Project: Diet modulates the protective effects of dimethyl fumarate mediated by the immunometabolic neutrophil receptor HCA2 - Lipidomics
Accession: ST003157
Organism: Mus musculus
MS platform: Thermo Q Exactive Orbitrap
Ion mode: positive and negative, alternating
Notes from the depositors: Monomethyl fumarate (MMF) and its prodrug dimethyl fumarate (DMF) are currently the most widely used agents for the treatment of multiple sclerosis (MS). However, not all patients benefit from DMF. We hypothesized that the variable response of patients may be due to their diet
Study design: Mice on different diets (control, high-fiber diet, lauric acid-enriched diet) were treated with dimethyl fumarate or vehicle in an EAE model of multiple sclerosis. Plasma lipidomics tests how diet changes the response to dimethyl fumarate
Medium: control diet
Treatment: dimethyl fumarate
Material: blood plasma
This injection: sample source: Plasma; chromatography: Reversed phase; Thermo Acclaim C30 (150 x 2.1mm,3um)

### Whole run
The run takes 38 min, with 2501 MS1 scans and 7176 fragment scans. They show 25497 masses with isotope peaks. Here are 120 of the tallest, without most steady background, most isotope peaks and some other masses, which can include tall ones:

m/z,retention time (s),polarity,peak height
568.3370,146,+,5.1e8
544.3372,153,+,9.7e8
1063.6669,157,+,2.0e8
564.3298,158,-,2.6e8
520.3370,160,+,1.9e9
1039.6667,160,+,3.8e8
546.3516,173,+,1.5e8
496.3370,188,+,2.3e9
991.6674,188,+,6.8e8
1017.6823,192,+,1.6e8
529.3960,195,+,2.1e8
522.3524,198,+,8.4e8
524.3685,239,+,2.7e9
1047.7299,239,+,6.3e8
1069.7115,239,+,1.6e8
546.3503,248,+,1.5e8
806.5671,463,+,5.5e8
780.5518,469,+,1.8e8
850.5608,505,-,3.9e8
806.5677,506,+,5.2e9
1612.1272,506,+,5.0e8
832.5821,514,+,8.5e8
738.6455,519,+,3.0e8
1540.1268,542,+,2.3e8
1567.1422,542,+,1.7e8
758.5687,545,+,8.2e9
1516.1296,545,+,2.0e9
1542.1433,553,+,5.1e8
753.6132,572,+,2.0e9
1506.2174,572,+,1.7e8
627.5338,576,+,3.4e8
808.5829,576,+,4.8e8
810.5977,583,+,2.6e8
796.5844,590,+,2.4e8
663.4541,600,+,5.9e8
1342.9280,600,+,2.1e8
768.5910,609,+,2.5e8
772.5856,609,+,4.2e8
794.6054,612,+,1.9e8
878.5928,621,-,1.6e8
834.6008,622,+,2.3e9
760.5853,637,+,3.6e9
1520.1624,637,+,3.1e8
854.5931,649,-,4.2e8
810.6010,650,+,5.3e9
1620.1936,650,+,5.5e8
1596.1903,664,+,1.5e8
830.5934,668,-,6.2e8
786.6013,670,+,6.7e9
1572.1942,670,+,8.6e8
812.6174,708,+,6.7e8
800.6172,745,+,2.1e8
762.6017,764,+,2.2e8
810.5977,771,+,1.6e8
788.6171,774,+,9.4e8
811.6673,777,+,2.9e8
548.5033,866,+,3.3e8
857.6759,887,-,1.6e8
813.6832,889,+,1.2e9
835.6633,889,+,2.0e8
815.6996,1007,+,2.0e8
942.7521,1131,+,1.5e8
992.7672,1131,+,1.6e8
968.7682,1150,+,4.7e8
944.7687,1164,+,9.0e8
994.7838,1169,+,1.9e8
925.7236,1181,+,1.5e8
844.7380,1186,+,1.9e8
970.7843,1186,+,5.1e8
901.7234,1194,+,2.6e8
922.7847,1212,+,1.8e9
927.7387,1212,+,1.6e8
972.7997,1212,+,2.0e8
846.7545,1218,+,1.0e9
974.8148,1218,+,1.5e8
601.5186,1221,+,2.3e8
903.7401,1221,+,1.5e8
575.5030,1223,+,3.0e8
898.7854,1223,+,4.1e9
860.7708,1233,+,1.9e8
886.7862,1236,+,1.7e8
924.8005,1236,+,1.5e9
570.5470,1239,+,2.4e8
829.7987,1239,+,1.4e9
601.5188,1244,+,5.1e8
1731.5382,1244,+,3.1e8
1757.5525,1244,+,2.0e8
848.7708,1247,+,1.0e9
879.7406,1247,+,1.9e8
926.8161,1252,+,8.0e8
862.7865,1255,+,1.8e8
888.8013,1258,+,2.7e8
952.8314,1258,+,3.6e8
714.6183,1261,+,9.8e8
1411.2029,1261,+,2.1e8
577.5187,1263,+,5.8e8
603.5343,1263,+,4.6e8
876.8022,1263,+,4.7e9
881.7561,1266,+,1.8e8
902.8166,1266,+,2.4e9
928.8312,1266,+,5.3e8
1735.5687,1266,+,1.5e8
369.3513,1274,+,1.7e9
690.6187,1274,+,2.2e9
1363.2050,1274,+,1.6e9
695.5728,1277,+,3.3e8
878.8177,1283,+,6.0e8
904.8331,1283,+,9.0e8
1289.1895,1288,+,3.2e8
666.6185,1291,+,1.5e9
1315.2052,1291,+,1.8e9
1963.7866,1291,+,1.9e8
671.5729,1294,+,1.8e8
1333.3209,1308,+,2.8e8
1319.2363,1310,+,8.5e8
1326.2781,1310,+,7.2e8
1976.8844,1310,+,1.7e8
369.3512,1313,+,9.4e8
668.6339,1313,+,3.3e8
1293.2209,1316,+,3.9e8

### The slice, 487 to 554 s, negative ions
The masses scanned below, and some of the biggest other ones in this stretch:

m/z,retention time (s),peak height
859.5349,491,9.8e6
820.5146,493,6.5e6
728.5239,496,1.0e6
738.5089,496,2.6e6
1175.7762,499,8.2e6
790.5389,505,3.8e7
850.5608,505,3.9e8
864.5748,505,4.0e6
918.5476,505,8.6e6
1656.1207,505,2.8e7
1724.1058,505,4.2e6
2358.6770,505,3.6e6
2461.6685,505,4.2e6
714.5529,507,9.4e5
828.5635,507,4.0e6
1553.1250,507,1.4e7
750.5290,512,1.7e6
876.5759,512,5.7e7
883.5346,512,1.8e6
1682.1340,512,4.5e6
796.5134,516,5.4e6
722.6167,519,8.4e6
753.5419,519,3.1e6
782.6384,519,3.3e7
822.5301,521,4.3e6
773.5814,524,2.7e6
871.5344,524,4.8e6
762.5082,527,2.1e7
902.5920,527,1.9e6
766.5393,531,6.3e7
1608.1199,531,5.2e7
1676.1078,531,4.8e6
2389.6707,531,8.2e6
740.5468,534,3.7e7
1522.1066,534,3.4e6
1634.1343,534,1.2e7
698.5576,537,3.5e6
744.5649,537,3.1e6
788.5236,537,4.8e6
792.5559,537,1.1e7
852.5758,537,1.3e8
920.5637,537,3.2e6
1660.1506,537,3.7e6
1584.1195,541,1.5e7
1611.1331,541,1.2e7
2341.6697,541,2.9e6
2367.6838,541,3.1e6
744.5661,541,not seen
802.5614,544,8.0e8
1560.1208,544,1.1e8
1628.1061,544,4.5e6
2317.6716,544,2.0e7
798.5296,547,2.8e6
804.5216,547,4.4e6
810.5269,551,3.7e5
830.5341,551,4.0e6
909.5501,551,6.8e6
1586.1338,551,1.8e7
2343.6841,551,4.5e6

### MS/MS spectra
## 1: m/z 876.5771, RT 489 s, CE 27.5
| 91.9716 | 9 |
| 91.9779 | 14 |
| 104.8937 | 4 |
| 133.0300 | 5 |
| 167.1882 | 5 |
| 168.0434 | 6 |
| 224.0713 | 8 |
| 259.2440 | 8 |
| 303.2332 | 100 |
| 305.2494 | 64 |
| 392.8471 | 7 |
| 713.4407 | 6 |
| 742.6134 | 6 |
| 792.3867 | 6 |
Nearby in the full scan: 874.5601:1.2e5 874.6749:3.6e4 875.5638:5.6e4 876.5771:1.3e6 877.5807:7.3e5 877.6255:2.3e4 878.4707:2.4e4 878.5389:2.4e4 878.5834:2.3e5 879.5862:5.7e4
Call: Likely formula C48H82NO8P ([M+HCOO]-, ion C49H83NO10P-). (p = 0.94). Class: Glycerophospholipids.
Annotated peaks: 133.0300 = C8H5O2-; 168.0434 = C4H11NO4P-; 259.2440 = C19H31-; 303.2332 = C20H31O2-; 305.2494 = C20H33O2-; 713.4407 = C38H66O10P-

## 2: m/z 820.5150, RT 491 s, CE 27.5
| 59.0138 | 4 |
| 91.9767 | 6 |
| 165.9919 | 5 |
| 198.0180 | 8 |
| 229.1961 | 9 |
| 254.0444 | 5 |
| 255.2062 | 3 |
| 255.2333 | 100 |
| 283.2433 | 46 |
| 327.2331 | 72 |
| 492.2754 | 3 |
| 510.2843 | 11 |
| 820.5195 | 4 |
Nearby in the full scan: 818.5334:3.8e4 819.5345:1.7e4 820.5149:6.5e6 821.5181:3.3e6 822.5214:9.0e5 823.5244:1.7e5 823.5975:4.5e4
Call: Level 3: related to PE 38:6, with +C2H2O2 (+58.0055 Da). So [M-H]- of C45H76NO10P.
Annotated peaks: 198.0180 = C4H9NO6P-; 229.1961 = C17H25-; 254.0444 = C7H13NO7P-; 255.2333 = C16H31O2-; 283.2433 = C21H31-; 492.2754 = C23H43NO8P-; 820.5195 = C45H75NO10P- (precursor)

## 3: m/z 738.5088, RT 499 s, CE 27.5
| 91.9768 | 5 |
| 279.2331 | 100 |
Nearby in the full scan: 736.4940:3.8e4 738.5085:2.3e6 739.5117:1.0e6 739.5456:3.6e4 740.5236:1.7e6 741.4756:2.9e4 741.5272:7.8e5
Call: [M-H]- of PE 18:2_18:2, C41H74NO8P (rule-based lipid annotation). Double-bond positions are not determined.
Annotated peaks: 279.2331 = C18H31O2-

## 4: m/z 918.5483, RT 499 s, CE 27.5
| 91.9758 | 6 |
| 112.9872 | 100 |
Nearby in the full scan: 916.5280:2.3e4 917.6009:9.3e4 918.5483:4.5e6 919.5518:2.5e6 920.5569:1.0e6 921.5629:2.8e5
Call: Composition C48H82NNaO12P-; not identified further. Another ion of the same compound would help confirm this. (p = 0.97)

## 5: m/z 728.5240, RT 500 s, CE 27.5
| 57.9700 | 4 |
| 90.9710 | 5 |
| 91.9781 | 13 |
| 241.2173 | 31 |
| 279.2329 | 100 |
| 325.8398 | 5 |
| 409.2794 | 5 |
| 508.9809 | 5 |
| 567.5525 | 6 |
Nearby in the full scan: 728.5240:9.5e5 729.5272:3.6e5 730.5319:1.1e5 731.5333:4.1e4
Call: Likely formula C40H76NO8P ([M-H]-, ion C40H75NO8P-). (p = 0.98). Class: Glycerophospholipids.
Ranked candidates for C40H76NO8P [M-H]-: PE-NMe2(15:0/18:2(9Z,12Z)), CCCCCC=CCC=CCCCCCCCC(=O)OC(COC(=O)CCCCCCCCCCCCCC)COP(=O)(O)OCCN(C)C: 18%; PE-NMe2(18:2(9Z,12Z)/15:0), CCCCCC=CCC=CCCCCCCCC(=O)OCC(COP(=O)(O)OCCN(C)C)OC(=O)CCCCCCCCCCCCCC: 15%; not listed: 67%
Annotated peaks: 241.2173 = C15H29O2-; 279.2329 = C18H31O2-

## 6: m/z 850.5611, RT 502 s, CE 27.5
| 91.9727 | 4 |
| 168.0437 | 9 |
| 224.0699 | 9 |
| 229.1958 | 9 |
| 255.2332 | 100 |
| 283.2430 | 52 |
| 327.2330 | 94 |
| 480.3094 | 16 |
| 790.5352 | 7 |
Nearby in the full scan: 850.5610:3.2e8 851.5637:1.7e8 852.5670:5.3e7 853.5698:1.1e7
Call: Level 3: PC 16:0_22:6 | C46H80NO8P | [M+HCOO]-.
Annotated peaks: 168.0437 = C4H11NO4P-; 224.0699 = C7H15NO5P-; 229.1958 = C17H25-; 255.2332 = C16H31O2-; 283.2430 = C21H31-; 480.3094 = C23H47NO7P-; 790.5352 = C45H77NO8P- loss of C2H4O2

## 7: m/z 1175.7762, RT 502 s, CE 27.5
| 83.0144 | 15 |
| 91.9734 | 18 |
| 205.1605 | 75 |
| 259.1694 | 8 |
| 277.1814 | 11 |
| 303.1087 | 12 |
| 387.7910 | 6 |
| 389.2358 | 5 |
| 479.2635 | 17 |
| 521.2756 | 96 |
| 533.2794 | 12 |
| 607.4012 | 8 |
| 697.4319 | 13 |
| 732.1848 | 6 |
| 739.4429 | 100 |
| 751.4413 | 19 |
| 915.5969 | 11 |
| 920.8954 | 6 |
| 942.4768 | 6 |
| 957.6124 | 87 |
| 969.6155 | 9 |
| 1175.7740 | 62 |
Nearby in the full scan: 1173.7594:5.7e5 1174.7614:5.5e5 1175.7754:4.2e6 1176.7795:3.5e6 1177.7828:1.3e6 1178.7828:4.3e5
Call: Level 3: C73H108O12 | [M-H]- | Antioxidant 1010 or isomer | CC(C)(C)c1cc(CCC(=O)OCC(COC(=O)CCc2cc(C(C)(C)C)c(O)c(C(C)(C)C)c2)(COC(=O)CCc2cc(C(C)(C)C)c(O)c(C(C)(C)C)c2)COC(=O)CCc2cc(C(C)(C)C)c(O)c(C(C)(C)C)c2)cc(C(C)(C)C)c1O. Class: Organic acids and derivatives > Carboxylic acids and derivatives.
Annotated peaks: 83.0144 = C4H3O2-; 205.1605 = C14H21O-; 277.1814 = C17H25O3-; 389.2358 = C23H33O5-; 751.4413 = C44H63O10-; 915.5969 = C56H83O10-; 957.6124 = C58H85O11-; 969.6155 = C59H85O11-; 1175.7740 = C73H107O12- (precursor)

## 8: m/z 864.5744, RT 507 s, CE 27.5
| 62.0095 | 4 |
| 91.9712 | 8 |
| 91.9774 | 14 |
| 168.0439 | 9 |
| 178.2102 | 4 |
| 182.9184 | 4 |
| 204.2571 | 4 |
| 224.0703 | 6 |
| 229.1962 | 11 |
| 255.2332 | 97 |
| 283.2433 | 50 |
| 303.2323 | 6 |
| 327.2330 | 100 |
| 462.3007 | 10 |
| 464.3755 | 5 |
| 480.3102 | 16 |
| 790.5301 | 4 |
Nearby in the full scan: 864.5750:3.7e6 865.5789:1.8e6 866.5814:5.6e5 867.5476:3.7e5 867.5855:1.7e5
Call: Likely formula C47H82NO8P ([M+HCOO]-, ion C48H83NO10P-). (p = 0.95). Class: Glycerophospholipids.
Annotated peaks: 168.0439 = C4H11NO4P-; 224.0703 = C7H15NO5P-; 229.1962 = C17H25-; 255.2332 = C16H31O2-; 283.2433 = C21H31-; 303.2323 = C20H31O2-; 464.3755 = C28H50NO4-

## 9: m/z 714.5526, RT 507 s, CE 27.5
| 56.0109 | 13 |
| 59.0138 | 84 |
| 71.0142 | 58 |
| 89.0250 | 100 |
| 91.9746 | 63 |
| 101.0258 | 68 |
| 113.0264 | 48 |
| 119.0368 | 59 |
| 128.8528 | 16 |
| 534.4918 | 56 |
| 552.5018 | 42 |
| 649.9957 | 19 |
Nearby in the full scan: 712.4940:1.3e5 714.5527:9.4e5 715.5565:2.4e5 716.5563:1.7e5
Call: Likely formula C40H77NO9 ([M-H]-, ion C40H76NO9-). (p = 0.90).
Annotated peaks: 59.0138 = C2H3O2-; 71.0142 = C3H3O2-; 89.0250 = C3H5O3-; 101.0258 = C4H5O3-; 534.4918 = C34H64NO3-; 552.5018 = C34H66NO4-

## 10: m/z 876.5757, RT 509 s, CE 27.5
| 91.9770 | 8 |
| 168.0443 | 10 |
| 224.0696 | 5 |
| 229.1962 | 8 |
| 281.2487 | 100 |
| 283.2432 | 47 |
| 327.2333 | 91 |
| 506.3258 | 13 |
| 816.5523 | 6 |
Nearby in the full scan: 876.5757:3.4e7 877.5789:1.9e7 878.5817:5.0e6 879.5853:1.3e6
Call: Level 3: PC 18:1_22:6 | C48H82NO8P | [M+HCOO]-.
Annotated peaks: 168.0443 = C4H11NO4P-; 224.0696 = C7H15NO5P-; 229.1962 = C17H25-; 281.2487 = C18H33O2-; 283.2432 = C21H31-; 816.5523 = C47H79NO8P- loss of C2H4O2

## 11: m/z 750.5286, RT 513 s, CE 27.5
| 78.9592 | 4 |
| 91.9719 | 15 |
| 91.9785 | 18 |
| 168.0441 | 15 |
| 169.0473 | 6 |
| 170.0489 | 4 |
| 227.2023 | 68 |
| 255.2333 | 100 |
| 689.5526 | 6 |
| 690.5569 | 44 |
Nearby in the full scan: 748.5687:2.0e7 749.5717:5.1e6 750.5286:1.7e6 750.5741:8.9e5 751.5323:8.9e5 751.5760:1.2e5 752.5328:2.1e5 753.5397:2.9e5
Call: Comes out with scan 9, and together they fit one molecule, C40H77NO9, as [M-H]- there and [M+Cl]- here. Going by this scan only: Likely formula C38H76NO8P ([M+HCOO]-, ion C39H77NO10P-). (p = 0.94). Class: Glycerophospholipids.
Annotated peaks: 78.9592 = O3P-; 168.0441 = C4H11NO4P-; 227.2023 = C14H27O2-; 255.2333 = C16H31O2-

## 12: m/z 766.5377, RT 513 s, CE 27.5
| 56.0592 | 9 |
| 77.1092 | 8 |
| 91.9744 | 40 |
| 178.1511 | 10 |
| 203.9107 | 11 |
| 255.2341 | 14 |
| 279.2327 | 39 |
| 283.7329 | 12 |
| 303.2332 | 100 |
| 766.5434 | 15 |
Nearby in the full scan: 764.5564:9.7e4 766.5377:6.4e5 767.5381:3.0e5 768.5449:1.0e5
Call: Likely formula C43H78NO8P ([M-H]-, ion C43H77NO8P-). (p = 0.95). Class: Glycerophospholipids.
Annotated peaks: 255.2341 = C16H31O2-; 279.2327 = C18H31O2-; 303.2332 = C20H31O2-; 766.5434 = C43H77NO8P- (precursor)

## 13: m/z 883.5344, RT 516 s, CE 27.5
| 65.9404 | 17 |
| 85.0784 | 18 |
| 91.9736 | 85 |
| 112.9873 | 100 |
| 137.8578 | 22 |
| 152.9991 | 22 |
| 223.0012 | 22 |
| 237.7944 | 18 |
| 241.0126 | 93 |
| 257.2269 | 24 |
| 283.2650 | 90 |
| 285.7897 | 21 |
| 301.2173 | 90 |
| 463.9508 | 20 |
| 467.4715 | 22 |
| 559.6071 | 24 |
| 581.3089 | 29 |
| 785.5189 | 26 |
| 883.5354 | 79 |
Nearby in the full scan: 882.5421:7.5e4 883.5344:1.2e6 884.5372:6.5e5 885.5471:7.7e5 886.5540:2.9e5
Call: The fragments point to phosphatidylinositol: PI 18:0_20:5, C47H81O13P, [M-H]-. Chain lengths come from the fragments; sn-positions and double-bond positions are open.
Annotated peaks: 112.9873 = C4HO4-; 223.0012 = C6H8O7P-; 241.0126 = C6H10O8P-; 257.2269 = C19H29-; 283.2650 = C18H35O2-; 301.2173 = C20H29O2-; 581.3089 = C27H50O11P-; 883.5354 = C47H80O13P- (precursor)

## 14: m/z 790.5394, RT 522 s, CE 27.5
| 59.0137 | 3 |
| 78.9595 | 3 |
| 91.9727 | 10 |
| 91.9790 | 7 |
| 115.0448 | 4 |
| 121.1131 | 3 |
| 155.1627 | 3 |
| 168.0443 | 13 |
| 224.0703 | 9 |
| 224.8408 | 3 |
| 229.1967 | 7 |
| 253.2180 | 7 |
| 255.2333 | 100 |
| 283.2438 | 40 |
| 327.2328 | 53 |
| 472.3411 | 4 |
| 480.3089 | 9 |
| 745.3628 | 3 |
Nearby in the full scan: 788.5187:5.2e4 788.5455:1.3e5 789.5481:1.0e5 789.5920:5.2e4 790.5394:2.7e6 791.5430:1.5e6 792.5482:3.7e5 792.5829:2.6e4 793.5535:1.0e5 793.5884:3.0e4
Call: Likely formula C45H78NO8P ([M-H]-, ion C45H77NO8P-). (p = 0.98). Class: Glycerophospholipids.
Ranked candidates for C45H78NO8P [M-H]-: PE-NMe2(16:0/22:6(4Z,7Z,10Z,13Z,16Z,19Z)), CCC=CCC=CCC=CCC=CCC=CCC=CCCC(=O)OC(COC(=O)CCCCCCCCCCCCCCC)COP(=O)(O)OCCN(C)C: 22%; PE-NMe2(22:6(4Z,7Z,10Z,13Z,16Z,19Z)/16:0), CCC=CCC=CCC=CCC=CCC=CCC=CCCC(=O)OCC(COP(=O)(O)OCCN(C)C)OC(=O)CCCCCCCCCCCCCCC: 17%; not listed: 61%
Annotated peaks: 168.0443 = C4H11NO4P-; 224.0703 = C7H15NO5P-; 229.1967 = C17H25-; 253.2180 = C16H29O2-; 255.2333 = C16H31O2-; 283.2438 = C21H31-; 480.3089 = C23H47NO7P-

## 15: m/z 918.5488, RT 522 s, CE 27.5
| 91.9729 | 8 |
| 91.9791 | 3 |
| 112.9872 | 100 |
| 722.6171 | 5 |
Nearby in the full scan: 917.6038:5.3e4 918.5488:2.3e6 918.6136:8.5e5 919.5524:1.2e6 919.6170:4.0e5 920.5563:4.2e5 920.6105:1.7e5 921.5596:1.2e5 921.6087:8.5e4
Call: This mass peaks at the same time as that of scan 6, and the two masses fit one molecule, C46H80NO8P, as [M+HCOO]- there and [M+HCOO+HCOONa]- here. The ion is then C48H82NNaO12P-.
Annotated peaks: 722.6171 = C47H80NO4-

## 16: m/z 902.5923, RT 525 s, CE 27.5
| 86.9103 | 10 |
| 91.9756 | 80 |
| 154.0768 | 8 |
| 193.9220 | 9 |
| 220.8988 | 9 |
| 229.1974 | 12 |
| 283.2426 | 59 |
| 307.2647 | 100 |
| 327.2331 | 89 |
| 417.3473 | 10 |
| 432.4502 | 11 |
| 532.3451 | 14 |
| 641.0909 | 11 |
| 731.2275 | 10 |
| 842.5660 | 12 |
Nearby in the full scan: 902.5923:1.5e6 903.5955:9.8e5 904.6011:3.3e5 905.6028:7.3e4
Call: Level 3: PC 20:2_22:6 | C50H84NO8P | [M+HCOO]-.
Annotated peaks: 229.1974 = C17H25-; 283.2426 = C21H31-; 307.2647 = C20H35O2-

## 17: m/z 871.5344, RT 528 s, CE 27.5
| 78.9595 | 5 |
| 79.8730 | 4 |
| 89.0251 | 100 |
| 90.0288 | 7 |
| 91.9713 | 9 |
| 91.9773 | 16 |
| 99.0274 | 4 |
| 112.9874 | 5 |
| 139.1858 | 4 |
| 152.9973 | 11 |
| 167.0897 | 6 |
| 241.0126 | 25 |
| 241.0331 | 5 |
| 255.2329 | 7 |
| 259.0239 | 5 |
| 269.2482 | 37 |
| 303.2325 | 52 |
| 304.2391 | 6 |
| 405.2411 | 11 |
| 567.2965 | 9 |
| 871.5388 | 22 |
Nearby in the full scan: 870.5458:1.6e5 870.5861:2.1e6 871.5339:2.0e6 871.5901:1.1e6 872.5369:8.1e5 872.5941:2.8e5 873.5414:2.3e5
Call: Level 3: PI 17:0_20:4 | C46H81O13P | [M-H]-.
Annotated peaks: 78.9595 = O3P-; 89.0251 = C3H5O3-; 112.9874 = C4HO4-; 152.9973 = C3H6O5P-; 241.0126 = C6H10O8P-; 255.2329 = C16H31O2-; 269.2482 = C17H33O2-; 303.2325 = C20H31O2-; 405.2411 = C20H38O6P-; 567.2965 = C26H48O11P-; 871.5388 = C46H80O13P- (precursor)

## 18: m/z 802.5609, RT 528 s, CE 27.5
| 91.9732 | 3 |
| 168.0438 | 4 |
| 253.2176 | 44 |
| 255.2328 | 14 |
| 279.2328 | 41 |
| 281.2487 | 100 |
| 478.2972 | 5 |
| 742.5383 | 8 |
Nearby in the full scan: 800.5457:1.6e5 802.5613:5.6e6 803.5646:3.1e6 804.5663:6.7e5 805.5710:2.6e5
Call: The fragments point to phosphatidylcholine: PC 16:1_18:1, C42H80NO8P, [M+HCOO]-. Double-bond positions are not determined.
Annotated peaks: 168.0438 = C4H11NO4P-; 253.2176 = C16H29O2-; 255.2328 = C16H31O2-; 279.2328 = C18H31O2-; 281.2487 = C18H33O2-; 478.2972 = C23H45NO7P-; 742.5383 = C41H77NO8P- loss of C2H4O2

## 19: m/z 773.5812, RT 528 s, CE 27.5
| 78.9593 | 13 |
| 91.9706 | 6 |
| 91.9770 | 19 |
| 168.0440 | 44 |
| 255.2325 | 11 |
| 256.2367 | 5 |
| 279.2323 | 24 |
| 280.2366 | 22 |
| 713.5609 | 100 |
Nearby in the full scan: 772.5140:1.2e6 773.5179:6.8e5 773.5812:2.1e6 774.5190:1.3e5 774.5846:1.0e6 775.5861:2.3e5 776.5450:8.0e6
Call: SM 36:2;O2, C41H81N2O6P, [M+HCOO]-; sphingomyelin by its class-specific fragments.
Annotated peaks: 78.9593 = O3P-; 168.0440 = C4H11NO4P-; 255.2325 = C16H31O2-; 279.2323 = C18H31O2-; 713.5609 = C40H78N2O6P- loss of C2H4O2

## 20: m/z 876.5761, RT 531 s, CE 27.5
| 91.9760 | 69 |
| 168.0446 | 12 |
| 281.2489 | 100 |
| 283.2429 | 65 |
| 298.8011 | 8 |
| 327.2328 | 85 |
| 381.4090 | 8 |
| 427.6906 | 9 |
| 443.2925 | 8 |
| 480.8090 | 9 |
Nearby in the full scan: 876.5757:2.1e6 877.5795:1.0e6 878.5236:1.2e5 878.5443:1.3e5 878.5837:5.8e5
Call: Composition C49H83NO10P-; not identified further. (p = 0.97). Class: Glycerophospholipids.
Annotated peaks: 168.0446 = C4H11NO4P-; 281.2489 = C18H33O2-; 283.2429 = C21H31-; 381.4090 = C26H53O-; 443.2925 = C24H44O5P-

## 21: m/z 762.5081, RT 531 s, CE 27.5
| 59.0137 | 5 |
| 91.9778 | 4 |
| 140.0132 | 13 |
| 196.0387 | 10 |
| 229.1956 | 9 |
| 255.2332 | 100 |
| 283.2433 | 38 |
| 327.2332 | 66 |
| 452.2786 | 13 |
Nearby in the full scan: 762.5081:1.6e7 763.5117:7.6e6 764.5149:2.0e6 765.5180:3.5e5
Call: Level 3: PE 16:0_22:6 | C43H74NO8P | [M-H]-. Double-bond positions are not determined.
Annotated peaks: 59.0137 = C2H3O2-; 140.0132 = C2H7NO4P-; 196.0387 = C5H11NO5P-; 229.1956 = C17H25-; 255.2332 = C16H31O2-; 283.2433 = C21H31-

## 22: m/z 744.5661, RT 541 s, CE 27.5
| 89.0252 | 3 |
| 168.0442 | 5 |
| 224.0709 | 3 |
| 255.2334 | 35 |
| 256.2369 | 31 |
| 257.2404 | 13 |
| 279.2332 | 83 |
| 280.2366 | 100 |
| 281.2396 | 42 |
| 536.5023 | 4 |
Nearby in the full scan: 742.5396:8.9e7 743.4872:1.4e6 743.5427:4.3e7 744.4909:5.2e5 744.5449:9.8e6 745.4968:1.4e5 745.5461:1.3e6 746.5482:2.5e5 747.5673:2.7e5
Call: Ion formula probably C41H78NO10-. Much of the strong signal is not assigned to this ion.

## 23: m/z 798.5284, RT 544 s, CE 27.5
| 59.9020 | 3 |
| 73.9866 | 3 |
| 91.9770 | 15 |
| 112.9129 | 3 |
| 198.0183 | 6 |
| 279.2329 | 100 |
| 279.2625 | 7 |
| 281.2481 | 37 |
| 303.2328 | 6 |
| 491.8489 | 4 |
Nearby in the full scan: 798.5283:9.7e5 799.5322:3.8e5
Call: Probably PE 36:4, C41H74NO8P, as [M+CH3COO]-. Another ion of the same compound would help confirm this. (p = 0.89).
Annotated peaks: 198.0183 = C4H9NO6P-; 279.2329 = C18H31O2-; 281.2481 = C18H33O2-; 303.2328 = C20H31O2-

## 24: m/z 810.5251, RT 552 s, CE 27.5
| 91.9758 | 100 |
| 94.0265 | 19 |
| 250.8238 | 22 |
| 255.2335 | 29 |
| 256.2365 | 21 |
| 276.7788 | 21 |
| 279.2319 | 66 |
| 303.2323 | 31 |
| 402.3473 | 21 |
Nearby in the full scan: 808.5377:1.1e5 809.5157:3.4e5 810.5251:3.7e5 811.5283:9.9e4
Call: Ion formula probably C44H77NO10P-. Another ion of the same compound would help confirm this. (p = 0.66).
Annotated peaks: 255.2335 = C16H31O2-; 279.2319 = C18H31O2-; 303.2323 = C20H31O2-

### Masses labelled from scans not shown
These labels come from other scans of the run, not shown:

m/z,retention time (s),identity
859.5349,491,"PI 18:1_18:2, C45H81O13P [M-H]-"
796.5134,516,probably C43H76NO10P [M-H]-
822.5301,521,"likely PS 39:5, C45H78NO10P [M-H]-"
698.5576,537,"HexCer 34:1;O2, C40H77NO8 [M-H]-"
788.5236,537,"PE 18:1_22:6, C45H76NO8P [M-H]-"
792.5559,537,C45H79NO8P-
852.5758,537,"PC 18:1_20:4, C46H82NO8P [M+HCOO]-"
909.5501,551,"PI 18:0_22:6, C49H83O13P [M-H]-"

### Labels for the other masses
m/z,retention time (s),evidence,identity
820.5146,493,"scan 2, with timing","probably C45H76NO10P [M-H]-, though it may just be [M-H+CH3COONa]- of the molecule that gives 738.5089 (PE 18:2_18:2)"
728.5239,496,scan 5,probably C40H76NO8P [M-H]-
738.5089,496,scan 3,"PE 18:2_18:2, C41H74NO8P [M-H]-"
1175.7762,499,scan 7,"tentatively Antioxidant 1010 or an isomer, C73H108O12 [M-H]-, usually a lab contaminant"
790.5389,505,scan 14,probably C45H78NO8P [M-H]-
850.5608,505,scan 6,"PC 16:0_22:6, C46H80NO8P [M+HCOO]-"
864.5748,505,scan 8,probably C47H82NO8P [M+HCOO]-
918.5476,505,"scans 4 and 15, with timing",probably [M+HCOO+HCOONa]- of the molecule that gives 850.5608 (PC 16:0_22:6)
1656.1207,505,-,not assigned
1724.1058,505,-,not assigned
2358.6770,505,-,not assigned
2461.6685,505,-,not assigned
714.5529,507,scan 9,probably C40H77NO9 [M-H]-
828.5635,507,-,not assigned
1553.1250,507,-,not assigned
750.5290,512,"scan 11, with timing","probably C38H76NO8P [M+HCOO]-, though it may just be [M+Cl]- of the molecule that gives 714.5529 (C40H77NO9)"
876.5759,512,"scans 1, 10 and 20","PC 18:1_22:6, C48H82NO8P [M+HCOO]-"
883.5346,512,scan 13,"PI 18:0_20:5, C47H81O13P [M-H]-"
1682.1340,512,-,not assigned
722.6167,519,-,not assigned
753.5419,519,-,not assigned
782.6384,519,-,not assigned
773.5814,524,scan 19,"SM 36:2;O2, C41H81N2O6P [M+HCOO]-"
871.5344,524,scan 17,"PI 17:0_20:4, C46H81O13P [M-H]-"
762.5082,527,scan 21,"PE 16:0_22:6, C43H74NO8P [M-H]-"
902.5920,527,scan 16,"PC 20:2_22:6, C50H84NO8P [M+HCOO]-"
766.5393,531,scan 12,probably C43H78NO8P [M-H]-
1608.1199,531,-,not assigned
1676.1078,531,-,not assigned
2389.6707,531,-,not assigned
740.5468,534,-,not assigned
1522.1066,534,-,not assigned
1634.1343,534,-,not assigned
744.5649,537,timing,probably [M+HCOO]- of the molecule that gives 698.5576 (HexCer 34:1;O2)
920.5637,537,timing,probably [M+HCOO+HCOONa]- of the molecule that gives 852.5758 (PC 18:1_20:4)
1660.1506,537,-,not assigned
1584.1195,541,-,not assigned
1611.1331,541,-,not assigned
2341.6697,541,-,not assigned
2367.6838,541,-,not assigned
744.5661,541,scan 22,"tentatively C41H78NO10- (the spectrum may be mixed) (not in the survey scan, so doubtful)"
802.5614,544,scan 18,"PC 16:1_18:1, C42H80NO8P [M+HCOO]-"
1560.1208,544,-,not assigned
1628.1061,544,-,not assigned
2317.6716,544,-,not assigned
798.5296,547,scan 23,"likely PE 36:4, C41H74NO8P [M+CH3COO]-"
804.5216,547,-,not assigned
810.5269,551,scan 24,tentatively C44H77NO10P-
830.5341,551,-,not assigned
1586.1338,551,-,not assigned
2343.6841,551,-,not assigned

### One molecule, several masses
- At 505 s, 2 masses probably come from one molecule, PC 16:0_22:6 (C46H80NO8P): 850.5608 [M+HCOO]- and 918.5476 [M+HCOO+HCOONa]-.
- At 537 s, 2 masses probably come from one molecule, PC 18:1_20:4 (C46H82NO8P): 852.5758 [M+HCOO]- and 920.5637 [M+HCOO+HCOONa]-.
- At 537 s, 2 masses probably come from one molecule, HexCer 34:1;O2 (C40H77NO8): 698.5576 [M-H]- and 744.5649 [M+HCOO]-.